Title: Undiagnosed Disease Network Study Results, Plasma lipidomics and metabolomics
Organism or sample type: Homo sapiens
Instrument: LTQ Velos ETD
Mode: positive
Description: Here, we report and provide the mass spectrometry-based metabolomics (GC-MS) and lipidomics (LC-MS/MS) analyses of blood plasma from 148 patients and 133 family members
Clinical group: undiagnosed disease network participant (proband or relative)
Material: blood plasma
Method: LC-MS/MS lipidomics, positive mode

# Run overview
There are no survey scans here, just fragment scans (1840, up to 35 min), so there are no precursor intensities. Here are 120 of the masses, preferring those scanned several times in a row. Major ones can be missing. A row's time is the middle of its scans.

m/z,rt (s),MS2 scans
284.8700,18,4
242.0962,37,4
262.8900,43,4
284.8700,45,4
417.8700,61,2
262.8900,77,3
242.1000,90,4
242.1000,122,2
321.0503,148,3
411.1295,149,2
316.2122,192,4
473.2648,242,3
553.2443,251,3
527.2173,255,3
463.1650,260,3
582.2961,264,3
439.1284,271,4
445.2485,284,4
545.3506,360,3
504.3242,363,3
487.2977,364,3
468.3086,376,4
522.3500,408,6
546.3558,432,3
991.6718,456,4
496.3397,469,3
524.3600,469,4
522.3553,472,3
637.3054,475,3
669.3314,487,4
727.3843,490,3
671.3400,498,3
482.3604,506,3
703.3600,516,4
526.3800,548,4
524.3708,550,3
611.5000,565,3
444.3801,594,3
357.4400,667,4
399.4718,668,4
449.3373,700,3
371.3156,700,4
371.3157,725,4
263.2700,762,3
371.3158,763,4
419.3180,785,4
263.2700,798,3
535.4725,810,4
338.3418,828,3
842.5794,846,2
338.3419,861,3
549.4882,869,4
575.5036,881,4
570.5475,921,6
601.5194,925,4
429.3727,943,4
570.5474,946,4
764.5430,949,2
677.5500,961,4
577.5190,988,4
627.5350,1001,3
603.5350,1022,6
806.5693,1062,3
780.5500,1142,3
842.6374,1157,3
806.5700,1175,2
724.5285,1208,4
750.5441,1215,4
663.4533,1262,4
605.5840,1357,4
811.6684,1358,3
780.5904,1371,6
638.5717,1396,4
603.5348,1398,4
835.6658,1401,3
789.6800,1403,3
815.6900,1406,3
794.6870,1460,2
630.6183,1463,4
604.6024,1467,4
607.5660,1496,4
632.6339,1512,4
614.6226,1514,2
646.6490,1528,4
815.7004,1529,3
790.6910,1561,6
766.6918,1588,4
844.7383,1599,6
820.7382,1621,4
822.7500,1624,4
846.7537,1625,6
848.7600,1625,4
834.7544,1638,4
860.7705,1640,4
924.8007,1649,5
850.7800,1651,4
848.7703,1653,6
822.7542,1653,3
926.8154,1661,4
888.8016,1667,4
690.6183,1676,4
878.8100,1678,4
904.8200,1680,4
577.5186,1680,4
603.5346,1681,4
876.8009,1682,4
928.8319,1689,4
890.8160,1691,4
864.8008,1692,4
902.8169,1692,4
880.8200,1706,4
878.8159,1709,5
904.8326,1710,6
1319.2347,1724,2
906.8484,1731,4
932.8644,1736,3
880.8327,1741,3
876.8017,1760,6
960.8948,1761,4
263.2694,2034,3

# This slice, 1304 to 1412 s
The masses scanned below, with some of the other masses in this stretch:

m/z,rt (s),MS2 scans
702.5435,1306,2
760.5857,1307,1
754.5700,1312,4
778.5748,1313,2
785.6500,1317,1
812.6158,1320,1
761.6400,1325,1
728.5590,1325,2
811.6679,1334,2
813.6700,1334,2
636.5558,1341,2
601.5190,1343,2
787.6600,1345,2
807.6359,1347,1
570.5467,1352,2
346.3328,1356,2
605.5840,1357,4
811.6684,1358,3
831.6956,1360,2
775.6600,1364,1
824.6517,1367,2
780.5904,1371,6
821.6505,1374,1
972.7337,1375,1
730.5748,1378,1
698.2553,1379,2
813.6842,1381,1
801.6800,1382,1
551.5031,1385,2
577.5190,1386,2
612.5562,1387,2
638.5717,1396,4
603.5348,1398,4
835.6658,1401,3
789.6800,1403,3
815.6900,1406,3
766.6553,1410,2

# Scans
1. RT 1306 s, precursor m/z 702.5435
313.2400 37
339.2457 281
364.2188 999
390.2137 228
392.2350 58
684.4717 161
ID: C39H77NO7P+; most likely C39H76NO7P as [M+H]+. No structure assigned. This scan alone may not settle the call.

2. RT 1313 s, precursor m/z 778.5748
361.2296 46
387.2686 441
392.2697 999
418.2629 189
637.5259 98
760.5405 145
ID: Ion formula C45H81NO7P+; adduct and structure open. This scan alone may not settle the call.
Fragment ions:
- 387.2686 C28H35O+
- 418.2629 C25H39O3P+•
- 760.5405 C45H77O7P+•

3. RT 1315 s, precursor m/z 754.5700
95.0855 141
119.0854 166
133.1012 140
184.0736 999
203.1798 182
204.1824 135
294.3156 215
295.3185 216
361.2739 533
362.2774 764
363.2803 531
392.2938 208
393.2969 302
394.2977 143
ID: Low-mass fragments fit 133.1012 C10H13+, 119.0854 C9H11+, 95.0855 C7H11+. No confident formula. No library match.

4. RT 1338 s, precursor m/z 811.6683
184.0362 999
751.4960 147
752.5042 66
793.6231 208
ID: Probably SM 42:3;O2, C47H91N2O6P, as [M+H]+. This scan alone may not settle the call.
Fragment ions:
- 184.0362 C4H11NO5P+

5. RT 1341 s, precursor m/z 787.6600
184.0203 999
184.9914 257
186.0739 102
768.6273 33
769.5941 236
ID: Tentative composition C45H90N2O6P+. The selected precursor is its M+2 isotope peak.

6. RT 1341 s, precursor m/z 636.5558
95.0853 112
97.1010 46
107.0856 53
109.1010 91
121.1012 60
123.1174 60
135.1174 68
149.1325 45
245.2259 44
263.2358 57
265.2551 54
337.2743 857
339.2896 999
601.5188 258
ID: Fragments are those of a diacylglycerol. Mass fits DG 18:1_18:2, C39H70O5, as [M+NH4]+.
Fragment ions:
- 95.0853 C7H11+
- 97.1010 C7H13+
- 107.0856 C8H11+
- 109.1010 C8H13+
- 121.1012 C9H13+
- 123.1174 C9H15+
- 135.1174 C10H15+
- 149.1325 C11H17+
- 245.2259 C18H29+
- 337.2743 C21H37O3+
- 339.2896 C21H39O3+
- 601.5188 C39H69O4+

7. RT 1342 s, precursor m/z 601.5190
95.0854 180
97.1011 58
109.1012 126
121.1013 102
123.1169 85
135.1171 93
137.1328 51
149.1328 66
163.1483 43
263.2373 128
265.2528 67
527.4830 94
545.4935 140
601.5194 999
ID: Comes out with scan 6, and together they fit one molecule, C39H70O5, as [M+NH4]+ there and [M+H-H2O]+ here. So this ion is probably C39H69O4+.
Fragment ions:
- 95.0854 C7H11+
- 97.1011 C7H13+
- 109.1012 C8H13+
- 121.1013 C9H13+
- 123.1169 C9H15+
- 135.1171 C10H15+
- 137.1328 C10H17+
- 149.1328 C11H17+
- 163.1483 C12H19+
- 263.2373 C18H31O+
- 265.2528 C18H33O+
- 527.4830 C36H63O2+
- 545.4935 C36H65O3+
- 601.5194 precursor

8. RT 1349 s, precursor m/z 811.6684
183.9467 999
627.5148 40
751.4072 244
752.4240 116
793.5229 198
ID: Tentative composition C47H92N2O6P+. This scan alone may not settle the call. Some main peaks are unassigned, so the spectrum may be mixed.

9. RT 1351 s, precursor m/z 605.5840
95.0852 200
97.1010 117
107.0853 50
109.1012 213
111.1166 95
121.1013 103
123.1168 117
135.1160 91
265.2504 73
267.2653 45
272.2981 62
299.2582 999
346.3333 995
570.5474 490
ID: Neutral losses: H2O + NH3 to 570.5474. Low-mass fragments fit 123.1168 C9H15+, 121.1013 C9H13+, 111.1166 C8H15+, 109.1012 C8H13+, 97.1010 C7H13+, 95.0852 C7H11+. No confident formula. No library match.

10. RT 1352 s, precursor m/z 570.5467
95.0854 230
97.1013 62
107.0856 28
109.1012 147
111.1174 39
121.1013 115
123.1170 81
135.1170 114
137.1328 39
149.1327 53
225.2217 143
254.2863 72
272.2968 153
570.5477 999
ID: Low-mass fragments fit 149.1327 C11H17+, 137.1328 C10H17+, 135.1170 C10H15+, 123.1170 C9H15+, 121.1013 C9H13+, 111.1174 C8H15+, 109.1012 C8H13+, 107.0856 C8H11+, 97.1013 C7H13+, 95.0854 C7H11+. No confident formula. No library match.

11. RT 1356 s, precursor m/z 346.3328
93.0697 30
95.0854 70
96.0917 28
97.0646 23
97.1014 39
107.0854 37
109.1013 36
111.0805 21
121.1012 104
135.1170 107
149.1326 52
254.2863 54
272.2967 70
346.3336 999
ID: Low-mass fragments fit 135.1170 C10H15+, 121.1012 C9H13+, 111.0805 C7H11O+, 109.1013 C8H13+, 107.0854 C8H11+, 97.1014 C7H13+, 95.0854 C7H11+, 93.0697 C7H9+. No confident formula. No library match.

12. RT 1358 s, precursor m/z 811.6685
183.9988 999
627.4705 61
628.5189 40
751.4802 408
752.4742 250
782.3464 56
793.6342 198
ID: Tentative composition C47H92N2O6P+. This scan alone may not settle the call.

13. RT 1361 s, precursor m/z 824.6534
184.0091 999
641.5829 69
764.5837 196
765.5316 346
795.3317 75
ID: Tentative composition C48H91NO7P+. This scan alone may not settle the call.

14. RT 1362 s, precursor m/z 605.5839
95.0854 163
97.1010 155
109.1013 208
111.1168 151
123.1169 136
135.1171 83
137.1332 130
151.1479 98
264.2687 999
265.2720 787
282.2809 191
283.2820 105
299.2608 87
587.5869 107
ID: Likely inorganic or metal-containing ion. This scan alone may not settle the call.

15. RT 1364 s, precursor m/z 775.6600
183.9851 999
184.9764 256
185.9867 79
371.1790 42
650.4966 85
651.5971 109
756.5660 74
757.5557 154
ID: Tentative composition C44H90N2O6P+. The selected precursor is its M+2 isotope peak.

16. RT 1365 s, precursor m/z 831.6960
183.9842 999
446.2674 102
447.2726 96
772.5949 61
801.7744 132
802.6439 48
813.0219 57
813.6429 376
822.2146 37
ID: Tentative composition C47H96N2O7P+. This scan alone may not settle the call. Some main peaks are unassigned, so the spectrum may be mixed.

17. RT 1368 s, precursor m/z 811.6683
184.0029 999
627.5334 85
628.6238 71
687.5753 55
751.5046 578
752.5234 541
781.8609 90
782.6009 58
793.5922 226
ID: Tentative composition C47H92N2O6P+. This scan alone may not settle the call. Some main peaks are unassigned, so the spectrum may be mixed.

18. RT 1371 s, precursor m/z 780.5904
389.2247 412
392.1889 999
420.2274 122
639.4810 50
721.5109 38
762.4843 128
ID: Tentative composition C45H83NO7P+. This scan alone may not settle the call.
Fragment ions:
- 389.2247 C23H34O3P+

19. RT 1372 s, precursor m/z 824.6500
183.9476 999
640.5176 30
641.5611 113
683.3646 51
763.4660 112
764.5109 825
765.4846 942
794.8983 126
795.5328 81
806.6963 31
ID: Ion formula C48H91NO7P+; adduct and structure open. This scan alone may not settle the call. Some main peaks are unassigned, so the spectrum may be mixed.

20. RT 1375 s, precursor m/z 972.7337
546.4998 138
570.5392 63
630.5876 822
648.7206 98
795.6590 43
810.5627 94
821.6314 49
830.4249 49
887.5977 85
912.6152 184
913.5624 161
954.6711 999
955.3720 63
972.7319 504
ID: Tentative composition C54H102NO13+. This scan alone may not settle the call.

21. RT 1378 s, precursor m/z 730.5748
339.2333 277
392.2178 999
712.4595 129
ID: Ion formula C41H81NO7P+; adduct and structure open. This scan alone may not settle the call.

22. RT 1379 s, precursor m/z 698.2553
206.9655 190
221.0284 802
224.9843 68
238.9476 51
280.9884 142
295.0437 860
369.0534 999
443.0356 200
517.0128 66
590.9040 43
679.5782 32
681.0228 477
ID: Likely siloxane background ion. This scan alone may not settle the call.

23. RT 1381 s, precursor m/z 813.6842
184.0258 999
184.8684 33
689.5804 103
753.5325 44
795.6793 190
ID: Tentative composition C47H94N2O6P+. This scan alone may not settle the call.

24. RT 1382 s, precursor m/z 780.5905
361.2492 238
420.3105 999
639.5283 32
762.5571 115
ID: Tentative composition C45H83NO7P+. This scan alone may not settle the call.
Fragment ions:
- 361.2492 C19H38O4P+
- 420.3105 C25H42NO4+
- 762.5571 C45H79O7P+•

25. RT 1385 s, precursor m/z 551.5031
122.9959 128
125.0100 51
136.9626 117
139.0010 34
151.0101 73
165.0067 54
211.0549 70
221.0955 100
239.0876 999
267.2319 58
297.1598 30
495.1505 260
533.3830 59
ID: Ion formula C35H67O4+; adduct and structure open. This scan alone may not settle the call.

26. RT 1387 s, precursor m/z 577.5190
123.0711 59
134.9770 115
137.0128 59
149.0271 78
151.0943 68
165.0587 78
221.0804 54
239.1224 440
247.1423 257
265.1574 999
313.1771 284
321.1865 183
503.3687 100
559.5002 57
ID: Ion formula C37H69O4+; adduct and structure open. This scan alone may not settle the call.

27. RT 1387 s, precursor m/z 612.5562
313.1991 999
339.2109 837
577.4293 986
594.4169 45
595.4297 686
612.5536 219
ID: Ion formula C37H74NO5+; adduct and structure open. This scan alone may not settle the call. Some main peaks are unassigned, so the spectrum may be mixed.

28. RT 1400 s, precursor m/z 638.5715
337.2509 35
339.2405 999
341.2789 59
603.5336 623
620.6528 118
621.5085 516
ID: Tentative composition C39H76NO5+.
Fragment ions:
- 339.2405 C19H33NO4+•
- 603.5336 C39H71O4+

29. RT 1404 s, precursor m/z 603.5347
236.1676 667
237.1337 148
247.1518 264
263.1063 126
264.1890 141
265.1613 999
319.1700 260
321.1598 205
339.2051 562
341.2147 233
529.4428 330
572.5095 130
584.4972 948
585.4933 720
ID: Tentative composition C39H71O4+. Some main peaks are unassigned, so the spectrum may be mixed.

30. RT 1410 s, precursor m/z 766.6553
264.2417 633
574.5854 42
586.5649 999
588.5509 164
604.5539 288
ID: Ion formula C46H88NO7+; adduct and structure open. This scan alone may not settle the call.

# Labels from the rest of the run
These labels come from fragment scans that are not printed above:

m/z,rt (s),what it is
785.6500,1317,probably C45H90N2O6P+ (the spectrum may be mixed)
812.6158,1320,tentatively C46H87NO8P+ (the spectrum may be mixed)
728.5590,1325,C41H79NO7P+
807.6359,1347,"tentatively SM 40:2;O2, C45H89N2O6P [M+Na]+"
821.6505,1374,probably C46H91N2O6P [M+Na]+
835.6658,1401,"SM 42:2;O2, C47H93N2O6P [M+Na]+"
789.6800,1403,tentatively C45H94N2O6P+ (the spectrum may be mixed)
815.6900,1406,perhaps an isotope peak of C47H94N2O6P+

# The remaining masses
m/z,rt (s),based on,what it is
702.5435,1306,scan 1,probably C39H76NO7P [M+H]+
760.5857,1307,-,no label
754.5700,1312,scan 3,no label
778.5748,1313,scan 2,probably C45H81NO7P+
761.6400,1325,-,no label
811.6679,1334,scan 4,"likely SM 42:3;O2, C47H91N2O6P [M+H]+"
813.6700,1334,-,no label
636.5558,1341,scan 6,"DG 18:1_18:2, C39H70O5 [M+NH4]+"
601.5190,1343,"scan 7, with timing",probably [M+H-H2O]+ of the molecule that gives 636.5558 (DG 18:1_18:2)
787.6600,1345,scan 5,perhaps an isotope peak of C45H90N2O6P+
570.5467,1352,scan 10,no label
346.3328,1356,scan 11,no label
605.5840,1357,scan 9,no label
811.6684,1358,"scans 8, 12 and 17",tentatively C47H92N2O6P+ (the spectrum may be mixed)
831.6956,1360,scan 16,tentatively C47H96N2O7P+ (the spectrum may be mixed)
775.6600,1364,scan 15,perhaps an isotope peak of C44H90N2O6P+
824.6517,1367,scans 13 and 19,tentatively C48H91NO7P+
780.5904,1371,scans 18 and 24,tentatively C45H83NO7P+
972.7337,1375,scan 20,tentatively C54H102NO13+
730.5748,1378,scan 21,probably C41H81NO7P+
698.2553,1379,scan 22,probably a siloxane background ion
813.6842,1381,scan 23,tentatively C47H94N2O6P+
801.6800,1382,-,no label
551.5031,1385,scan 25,probably C35H67O4+
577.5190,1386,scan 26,probably C37H69O4+
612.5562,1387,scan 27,probably C37H74NO5+ (the spectrum may be mixed)
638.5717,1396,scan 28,tentatively C39H76NO5+
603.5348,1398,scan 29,tentatively C39H71O4+ (the spectrum may be mixed)
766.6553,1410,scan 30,probably C46H88NO7+

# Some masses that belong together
- At 1341 s, 2 masses probably come from one molecule, DG 18:1_18:2 (C39H70O5): 636.5558 [M+NH4]+ and 601.5190 [M+H-H2O]+.